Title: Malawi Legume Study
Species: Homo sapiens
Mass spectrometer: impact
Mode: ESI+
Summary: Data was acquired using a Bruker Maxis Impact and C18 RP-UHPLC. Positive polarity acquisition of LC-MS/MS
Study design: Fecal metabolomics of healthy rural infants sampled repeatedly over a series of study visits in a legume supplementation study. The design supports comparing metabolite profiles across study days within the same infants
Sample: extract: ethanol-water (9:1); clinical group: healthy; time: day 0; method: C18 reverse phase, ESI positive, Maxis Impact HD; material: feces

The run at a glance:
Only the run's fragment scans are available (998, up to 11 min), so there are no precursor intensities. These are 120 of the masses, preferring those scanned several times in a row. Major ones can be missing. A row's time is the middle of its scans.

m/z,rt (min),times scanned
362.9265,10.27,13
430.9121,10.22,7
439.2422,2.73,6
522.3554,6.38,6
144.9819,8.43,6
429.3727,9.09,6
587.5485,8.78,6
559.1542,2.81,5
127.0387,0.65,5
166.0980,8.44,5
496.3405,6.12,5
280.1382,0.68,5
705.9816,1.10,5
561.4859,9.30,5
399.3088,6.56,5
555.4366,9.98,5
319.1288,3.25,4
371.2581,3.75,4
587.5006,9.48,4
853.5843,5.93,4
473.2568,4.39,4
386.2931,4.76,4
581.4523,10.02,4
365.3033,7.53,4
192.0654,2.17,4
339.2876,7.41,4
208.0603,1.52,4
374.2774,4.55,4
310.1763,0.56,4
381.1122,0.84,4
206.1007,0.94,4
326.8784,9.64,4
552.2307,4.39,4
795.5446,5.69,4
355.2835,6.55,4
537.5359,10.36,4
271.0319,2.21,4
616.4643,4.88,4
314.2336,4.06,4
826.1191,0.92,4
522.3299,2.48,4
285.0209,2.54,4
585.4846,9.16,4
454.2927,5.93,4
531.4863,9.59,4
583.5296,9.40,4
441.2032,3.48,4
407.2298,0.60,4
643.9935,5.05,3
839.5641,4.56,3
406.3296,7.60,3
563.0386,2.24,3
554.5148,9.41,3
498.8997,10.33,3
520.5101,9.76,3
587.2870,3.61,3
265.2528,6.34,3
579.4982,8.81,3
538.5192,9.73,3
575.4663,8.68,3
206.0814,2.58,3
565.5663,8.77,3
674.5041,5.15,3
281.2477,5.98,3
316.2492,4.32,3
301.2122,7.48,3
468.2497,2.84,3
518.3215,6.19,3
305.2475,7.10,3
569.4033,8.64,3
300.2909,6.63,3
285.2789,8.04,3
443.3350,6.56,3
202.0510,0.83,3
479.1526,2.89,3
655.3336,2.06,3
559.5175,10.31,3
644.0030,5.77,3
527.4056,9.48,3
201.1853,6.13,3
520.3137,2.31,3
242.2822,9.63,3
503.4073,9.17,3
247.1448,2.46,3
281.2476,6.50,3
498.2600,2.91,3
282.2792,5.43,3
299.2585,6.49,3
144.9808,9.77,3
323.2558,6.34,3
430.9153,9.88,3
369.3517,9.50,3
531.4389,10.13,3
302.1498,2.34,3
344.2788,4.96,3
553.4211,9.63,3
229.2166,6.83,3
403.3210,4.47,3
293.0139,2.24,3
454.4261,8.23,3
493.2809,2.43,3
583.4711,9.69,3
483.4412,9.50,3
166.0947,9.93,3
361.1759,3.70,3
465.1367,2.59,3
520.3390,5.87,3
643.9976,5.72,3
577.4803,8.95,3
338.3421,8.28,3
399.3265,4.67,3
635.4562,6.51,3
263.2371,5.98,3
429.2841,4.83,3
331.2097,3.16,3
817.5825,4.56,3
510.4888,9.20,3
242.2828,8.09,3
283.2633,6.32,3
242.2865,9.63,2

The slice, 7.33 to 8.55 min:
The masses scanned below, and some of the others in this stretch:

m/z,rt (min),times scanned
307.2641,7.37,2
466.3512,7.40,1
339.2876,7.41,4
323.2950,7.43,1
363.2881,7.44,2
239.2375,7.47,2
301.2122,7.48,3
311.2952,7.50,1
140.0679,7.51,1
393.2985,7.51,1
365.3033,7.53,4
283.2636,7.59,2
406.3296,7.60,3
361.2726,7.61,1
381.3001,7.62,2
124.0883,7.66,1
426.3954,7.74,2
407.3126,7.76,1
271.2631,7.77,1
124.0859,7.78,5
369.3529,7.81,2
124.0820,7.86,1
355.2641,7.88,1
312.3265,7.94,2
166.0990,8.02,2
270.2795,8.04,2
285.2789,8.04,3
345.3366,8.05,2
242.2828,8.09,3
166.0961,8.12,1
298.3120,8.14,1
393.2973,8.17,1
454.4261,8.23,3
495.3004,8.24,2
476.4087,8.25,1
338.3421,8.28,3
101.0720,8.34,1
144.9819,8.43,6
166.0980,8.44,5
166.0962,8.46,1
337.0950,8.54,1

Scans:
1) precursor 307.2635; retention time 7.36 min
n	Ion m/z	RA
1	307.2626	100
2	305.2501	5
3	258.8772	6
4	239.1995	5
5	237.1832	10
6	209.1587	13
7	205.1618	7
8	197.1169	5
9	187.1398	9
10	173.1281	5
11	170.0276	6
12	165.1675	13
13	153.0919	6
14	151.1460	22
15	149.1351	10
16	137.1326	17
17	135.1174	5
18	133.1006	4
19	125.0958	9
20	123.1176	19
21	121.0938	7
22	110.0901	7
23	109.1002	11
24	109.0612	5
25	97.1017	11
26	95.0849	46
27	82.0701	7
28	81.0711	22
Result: Composition C20H35O2+; not identified further.

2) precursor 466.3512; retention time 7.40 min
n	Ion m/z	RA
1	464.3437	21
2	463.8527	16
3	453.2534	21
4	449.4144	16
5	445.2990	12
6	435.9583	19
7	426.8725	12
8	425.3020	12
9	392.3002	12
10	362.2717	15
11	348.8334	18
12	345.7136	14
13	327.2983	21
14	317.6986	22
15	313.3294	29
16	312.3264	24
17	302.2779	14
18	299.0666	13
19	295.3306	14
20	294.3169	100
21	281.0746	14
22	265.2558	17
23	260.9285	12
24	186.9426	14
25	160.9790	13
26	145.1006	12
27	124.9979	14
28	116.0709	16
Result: By mass alone: 145.1006 C11H13+, 116.0709 C5H10NO2+. Formula: undetermined. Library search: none.

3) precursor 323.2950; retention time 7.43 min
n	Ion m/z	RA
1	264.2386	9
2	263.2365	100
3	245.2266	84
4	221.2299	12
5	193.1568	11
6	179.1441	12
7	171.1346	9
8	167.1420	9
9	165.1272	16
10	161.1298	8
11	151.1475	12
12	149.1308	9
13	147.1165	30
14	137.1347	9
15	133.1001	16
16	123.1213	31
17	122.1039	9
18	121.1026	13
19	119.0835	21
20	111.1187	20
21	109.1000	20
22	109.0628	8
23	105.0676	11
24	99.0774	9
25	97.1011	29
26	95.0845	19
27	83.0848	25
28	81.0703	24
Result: Probably FA 18:2 ester of isopropanol, C21H38O2, as [M+H]+. Confidence 0.70.
Annotated peaks: 81.0703 = C6H9+ | 83.0848 = C6H11+ | 97.1011 = C7H13+ | 147.1165 = C11H15+ | 151.1475 = C11H19+ (loss of C10H20O2) | 165.1272 = C11H17O+ (loss of C10H22O) | 179.1441 = C12H19O+ (loss of C9H20O) | 245.2266 = C18H29+ | 263.2365 = C18H31O+ (loss of C3H8O)

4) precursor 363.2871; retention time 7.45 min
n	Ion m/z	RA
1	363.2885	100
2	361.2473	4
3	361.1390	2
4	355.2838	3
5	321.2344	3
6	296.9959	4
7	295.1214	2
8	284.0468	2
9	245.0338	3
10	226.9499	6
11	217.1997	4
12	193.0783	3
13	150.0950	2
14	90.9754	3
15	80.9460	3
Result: Composition C21H40NaO3+; not identified further. Another ion of the same compound would help confirm this.

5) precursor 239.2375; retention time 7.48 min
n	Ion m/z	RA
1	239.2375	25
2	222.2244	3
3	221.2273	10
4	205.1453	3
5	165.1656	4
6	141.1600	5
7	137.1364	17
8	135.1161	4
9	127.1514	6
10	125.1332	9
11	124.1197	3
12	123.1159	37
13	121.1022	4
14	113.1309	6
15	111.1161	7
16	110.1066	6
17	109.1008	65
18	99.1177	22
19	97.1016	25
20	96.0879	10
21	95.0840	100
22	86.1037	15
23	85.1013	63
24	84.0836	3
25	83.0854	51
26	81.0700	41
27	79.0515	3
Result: Composition C16H31O+; not identified further. Confidence 1.00.
Annotated peaks: 81.0700 = C6H9+ (loss of C10H22O) | 83.0854 = C6H11+ (loss of C10H20O) | 85.1013 = C6H13+ (loss of C10H18O) | 97.1016 = C7H13+ (loss of C9H18O) | 99.1177 = C7H15+ (loss of C9H16O) | 109.1008 = C8H13+ (loss of C8H18O) | 111.1161 = C8H15+ (loss of C8H16O) | 121.1022 = C9H13+ | 125.1332 = C9H17+ (loss of C7H14O) | 221.2273 = C16H29+ (loss of H2O) | 239.2375 = C16H31O+ (precursor)

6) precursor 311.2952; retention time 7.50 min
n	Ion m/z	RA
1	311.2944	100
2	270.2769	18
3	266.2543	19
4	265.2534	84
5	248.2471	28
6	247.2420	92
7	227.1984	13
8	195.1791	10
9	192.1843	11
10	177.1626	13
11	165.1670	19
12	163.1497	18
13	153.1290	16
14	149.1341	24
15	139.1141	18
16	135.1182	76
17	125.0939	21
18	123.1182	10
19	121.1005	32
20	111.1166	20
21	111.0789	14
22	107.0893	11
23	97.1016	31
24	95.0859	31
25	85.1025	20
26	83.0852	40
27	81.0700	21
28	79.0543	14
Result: Likely formula C20H38O2 ([M+H]+, ion C20H39O2+).

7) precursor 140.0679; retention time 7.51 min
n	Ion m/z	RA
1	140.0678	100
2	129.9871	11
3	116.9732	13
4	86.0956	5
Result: Tentative composition C5H11NNaO2+. This scan alone may not settle the call.

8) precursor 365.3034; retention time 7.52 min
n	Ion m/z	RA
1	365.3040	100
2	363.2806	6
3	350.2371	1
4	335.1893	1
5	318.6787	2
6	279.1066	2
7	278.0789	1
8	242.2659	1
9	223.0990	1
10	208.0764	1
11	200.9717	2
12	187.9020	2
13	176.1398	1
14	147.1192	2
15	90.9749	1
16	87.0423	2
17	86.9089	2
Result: Tentative composition C23H41O3+. This scan alone may not settle the call.

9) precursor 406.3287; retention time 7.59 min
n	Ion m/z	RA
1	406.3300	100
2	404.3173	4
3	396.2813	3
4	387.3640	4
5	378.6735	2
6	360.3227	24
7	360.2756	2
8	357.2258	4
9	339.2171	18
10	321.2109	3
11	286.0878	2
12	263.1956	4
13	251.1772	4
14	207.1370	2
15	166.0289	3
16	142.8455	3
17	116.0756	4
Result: Composition C23H45NNaO3+; not identified further. Another ion of the same compound would help confirm this.

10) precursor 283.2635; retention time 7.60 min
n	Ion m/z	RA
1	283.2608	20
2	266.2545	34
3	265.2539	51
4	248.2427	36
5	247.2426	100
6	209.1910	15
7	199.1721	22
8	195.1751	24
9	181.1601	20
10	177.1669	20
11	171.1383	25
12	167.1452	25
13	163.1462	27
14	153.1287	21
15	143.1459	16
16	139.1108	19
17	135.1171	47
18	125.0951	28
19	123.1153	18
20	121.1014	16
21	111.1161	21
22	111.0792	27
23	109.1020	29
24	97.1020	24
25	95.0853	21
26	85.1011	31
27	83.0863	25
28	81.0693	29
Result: Likely formula C18H34O2 ([M+H]+, ion C18H35O2+). Confidence 0.71.
Annotated peaks: 81.0693 = C6H9+ | 83.0863 = C6H11+ | 85.1011 = C6H13+ (loss of C12H22O2) | 95.0853 = C7H11+ (loss of C11H24O2) | 97.1020 = C7H13+ (loss of C11H22O2) | 109.1020 = C8H13+ (loss of C10H22O2) | 111.1161 = C8H15+ (loss of C10H20O2) | 121.1014 = C9H13+ | 135.1171 = C10H15+ | 171.1383 = C10H19O2+ (loss of C8H16) | 195.1751 = C13H23O+ (loss of C5H12O) | 209.1910 = C14H25O+ (loss of C4H10O) | 247.2426 = C18H31+ (loss of 2 H2O) | 265.2539 = C18H33O+ (loss of H2O) | 283.2608 = C18H35O2+ (precursor)

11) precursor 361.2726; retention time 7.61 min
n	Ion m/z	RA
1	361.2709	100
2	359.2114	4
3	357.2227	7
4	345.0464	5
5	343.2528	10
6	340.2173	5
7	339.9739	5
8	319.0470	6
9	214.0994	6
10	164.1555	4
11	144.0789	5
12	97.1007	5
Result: Tentative composition C21H38NaO3+. Another ion of the same compound would help confirm this.

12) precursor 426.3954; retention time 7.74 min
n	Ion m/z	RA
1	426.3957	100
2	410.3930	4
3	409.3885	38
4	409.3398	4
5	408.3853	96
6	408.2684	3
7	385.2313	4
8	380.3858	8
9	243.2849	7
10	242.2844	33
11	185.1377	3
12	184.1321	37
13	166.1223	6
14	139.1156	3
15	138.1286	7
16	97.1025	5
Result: Composition C26H52NO3+; not identified further. This scan alone may not settle the call. Confidence 0.96.
Annotated peaks: 138.1286 = C9H16N+ | 166.1223 = C10H16NO+ | 242.2844 = C16H36N+ (loss of C10H16O3) | 408.3853 = C26H50NO2+ (loss of H2O) | 426.3957 = C26H52NO3+ (precursor)

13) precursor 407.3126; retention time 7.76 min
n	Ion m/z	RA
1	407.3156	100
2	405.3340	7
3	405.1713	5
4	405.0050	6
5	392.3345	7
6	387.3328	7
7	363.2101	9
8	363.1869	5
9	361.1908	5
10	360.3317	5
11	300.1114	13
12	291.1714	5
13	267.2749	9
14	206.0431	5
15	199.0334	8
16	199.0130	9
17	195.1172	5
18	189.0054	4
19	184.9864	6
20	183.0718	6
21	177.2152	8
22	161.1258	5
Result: Tentative composition C23H44NaO4+. Another ion of the same compound would help confirm this.

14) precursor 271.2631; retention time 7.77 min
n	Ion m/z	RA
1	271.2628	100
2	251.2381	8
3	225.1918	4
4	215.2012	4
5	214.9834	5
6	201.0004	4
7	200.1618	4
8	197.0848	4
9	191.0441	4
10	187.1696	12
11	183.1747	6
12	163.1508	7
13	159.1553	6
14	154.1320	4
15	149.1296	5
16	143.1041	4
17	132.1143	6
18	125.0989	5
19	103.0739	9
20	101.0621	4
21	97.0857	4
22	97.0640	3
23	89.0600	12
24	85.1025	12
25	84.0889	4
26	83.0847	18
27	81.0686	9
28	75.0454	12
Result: A weak lead: FA 17:0, C17H34O2, [M+H]+.

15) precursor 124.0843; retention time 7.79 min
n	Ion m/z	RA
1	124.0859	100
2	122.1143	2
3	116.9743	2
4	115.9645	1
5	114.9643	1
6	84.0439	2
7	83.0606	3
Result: Tentative composition C4H11N3Na+. This scan alone may not settle the call.

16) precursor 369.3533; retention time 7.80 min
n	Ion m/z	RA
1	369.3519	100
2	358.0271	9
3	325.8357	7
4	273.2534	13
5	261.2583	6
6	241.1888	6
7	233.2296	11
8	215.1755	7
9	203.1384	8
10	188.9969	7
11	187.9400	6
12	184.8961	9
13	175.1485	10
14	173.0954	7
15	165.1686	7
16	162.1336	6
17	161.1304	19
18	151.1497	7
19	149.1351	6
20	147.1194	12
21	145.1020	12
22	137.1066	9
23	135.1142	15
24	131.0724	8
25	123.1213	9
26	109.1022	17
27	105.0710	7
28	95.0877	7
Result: Composition C27H45+; not identified further. This scan alone may not settle the call.

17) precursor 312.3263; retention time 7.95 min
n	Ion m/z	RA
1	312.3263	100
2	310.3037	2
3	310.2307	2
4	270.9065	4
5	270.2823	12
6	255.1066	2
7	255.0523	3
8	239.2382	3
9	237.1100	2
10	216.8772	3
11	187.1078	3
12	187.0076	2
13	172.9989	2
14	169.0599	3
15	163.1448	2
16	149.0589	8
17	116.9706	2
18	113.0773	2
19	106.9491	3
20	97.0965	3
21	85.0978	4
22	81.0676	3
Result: Tentative composition C20H42NO+. This scan alone may not settle the call.

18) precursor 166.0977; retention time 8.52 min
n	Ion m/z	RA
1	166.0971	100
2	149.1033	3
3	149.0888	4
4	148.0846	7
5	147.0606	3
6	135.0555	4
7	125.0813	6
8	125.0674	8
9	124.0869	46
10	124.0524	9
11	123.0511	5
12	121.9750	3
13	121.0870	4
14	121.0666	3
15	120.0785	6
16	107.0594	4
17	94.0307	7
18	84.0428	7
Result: Tentative composition C8H12N3O+.

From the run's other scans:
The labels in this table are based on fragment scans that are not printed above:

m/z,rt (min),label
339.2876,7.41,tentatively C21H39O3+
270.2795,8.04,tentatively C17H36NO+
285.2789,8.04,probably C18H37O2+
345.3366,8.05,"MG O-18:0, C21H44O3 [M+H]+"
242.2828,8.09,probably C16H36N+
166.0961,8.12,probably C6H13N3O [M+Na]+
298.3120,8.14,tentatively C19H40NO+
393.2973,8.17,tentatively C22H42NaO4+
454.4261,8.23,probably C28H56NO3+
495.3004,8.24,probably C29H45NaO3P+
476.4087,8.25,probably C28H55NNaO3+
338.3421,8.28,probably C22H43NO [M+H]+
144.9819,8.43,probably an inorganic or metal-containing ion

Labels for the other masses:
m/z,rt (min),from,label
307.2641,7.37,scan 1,probably C20H35O2+
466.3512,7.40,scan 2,not assigned
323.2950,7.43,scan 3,"likely FA 18:2 ester of isopropanol, C21H38O2 [M+H]+"
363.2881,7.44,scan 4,probably C21H40NaO3+
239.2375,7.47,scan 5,C16H31O+
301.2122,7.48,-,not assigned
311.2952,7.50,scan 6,probably C20H38O2 [M+H]+
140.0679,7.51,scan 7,tentatively C5H11NNaO2+
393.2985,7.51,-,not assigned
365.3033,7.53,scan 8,tentatively C23H41O3+
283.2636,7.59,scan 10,probably C18H34O2 [M+H]+
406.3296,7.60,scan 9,probably C23H45NNaO3+
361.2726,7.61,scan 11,tentatively C21H38NaO3+
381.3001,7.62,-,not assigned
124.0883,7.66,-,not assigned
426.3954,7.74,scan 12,probably C26H52NO3+
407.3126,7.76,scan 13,tentatively C23H44NaO4+
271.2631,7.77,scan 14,"tentatively FA 17:0, C17H34O2 [M+H]+"
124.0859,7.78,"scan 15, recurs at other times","tentatively C4H11N3Na+ (perhaps background, or a peak's tail)"
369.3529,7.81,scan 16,probably C27H45+
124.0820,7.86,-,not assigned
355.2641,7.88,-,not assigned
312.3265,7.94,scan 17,tentatively C20H42NO+
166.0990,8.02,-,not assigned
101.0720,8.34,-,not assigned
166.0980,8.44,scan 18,tentatively C8H12N3O+
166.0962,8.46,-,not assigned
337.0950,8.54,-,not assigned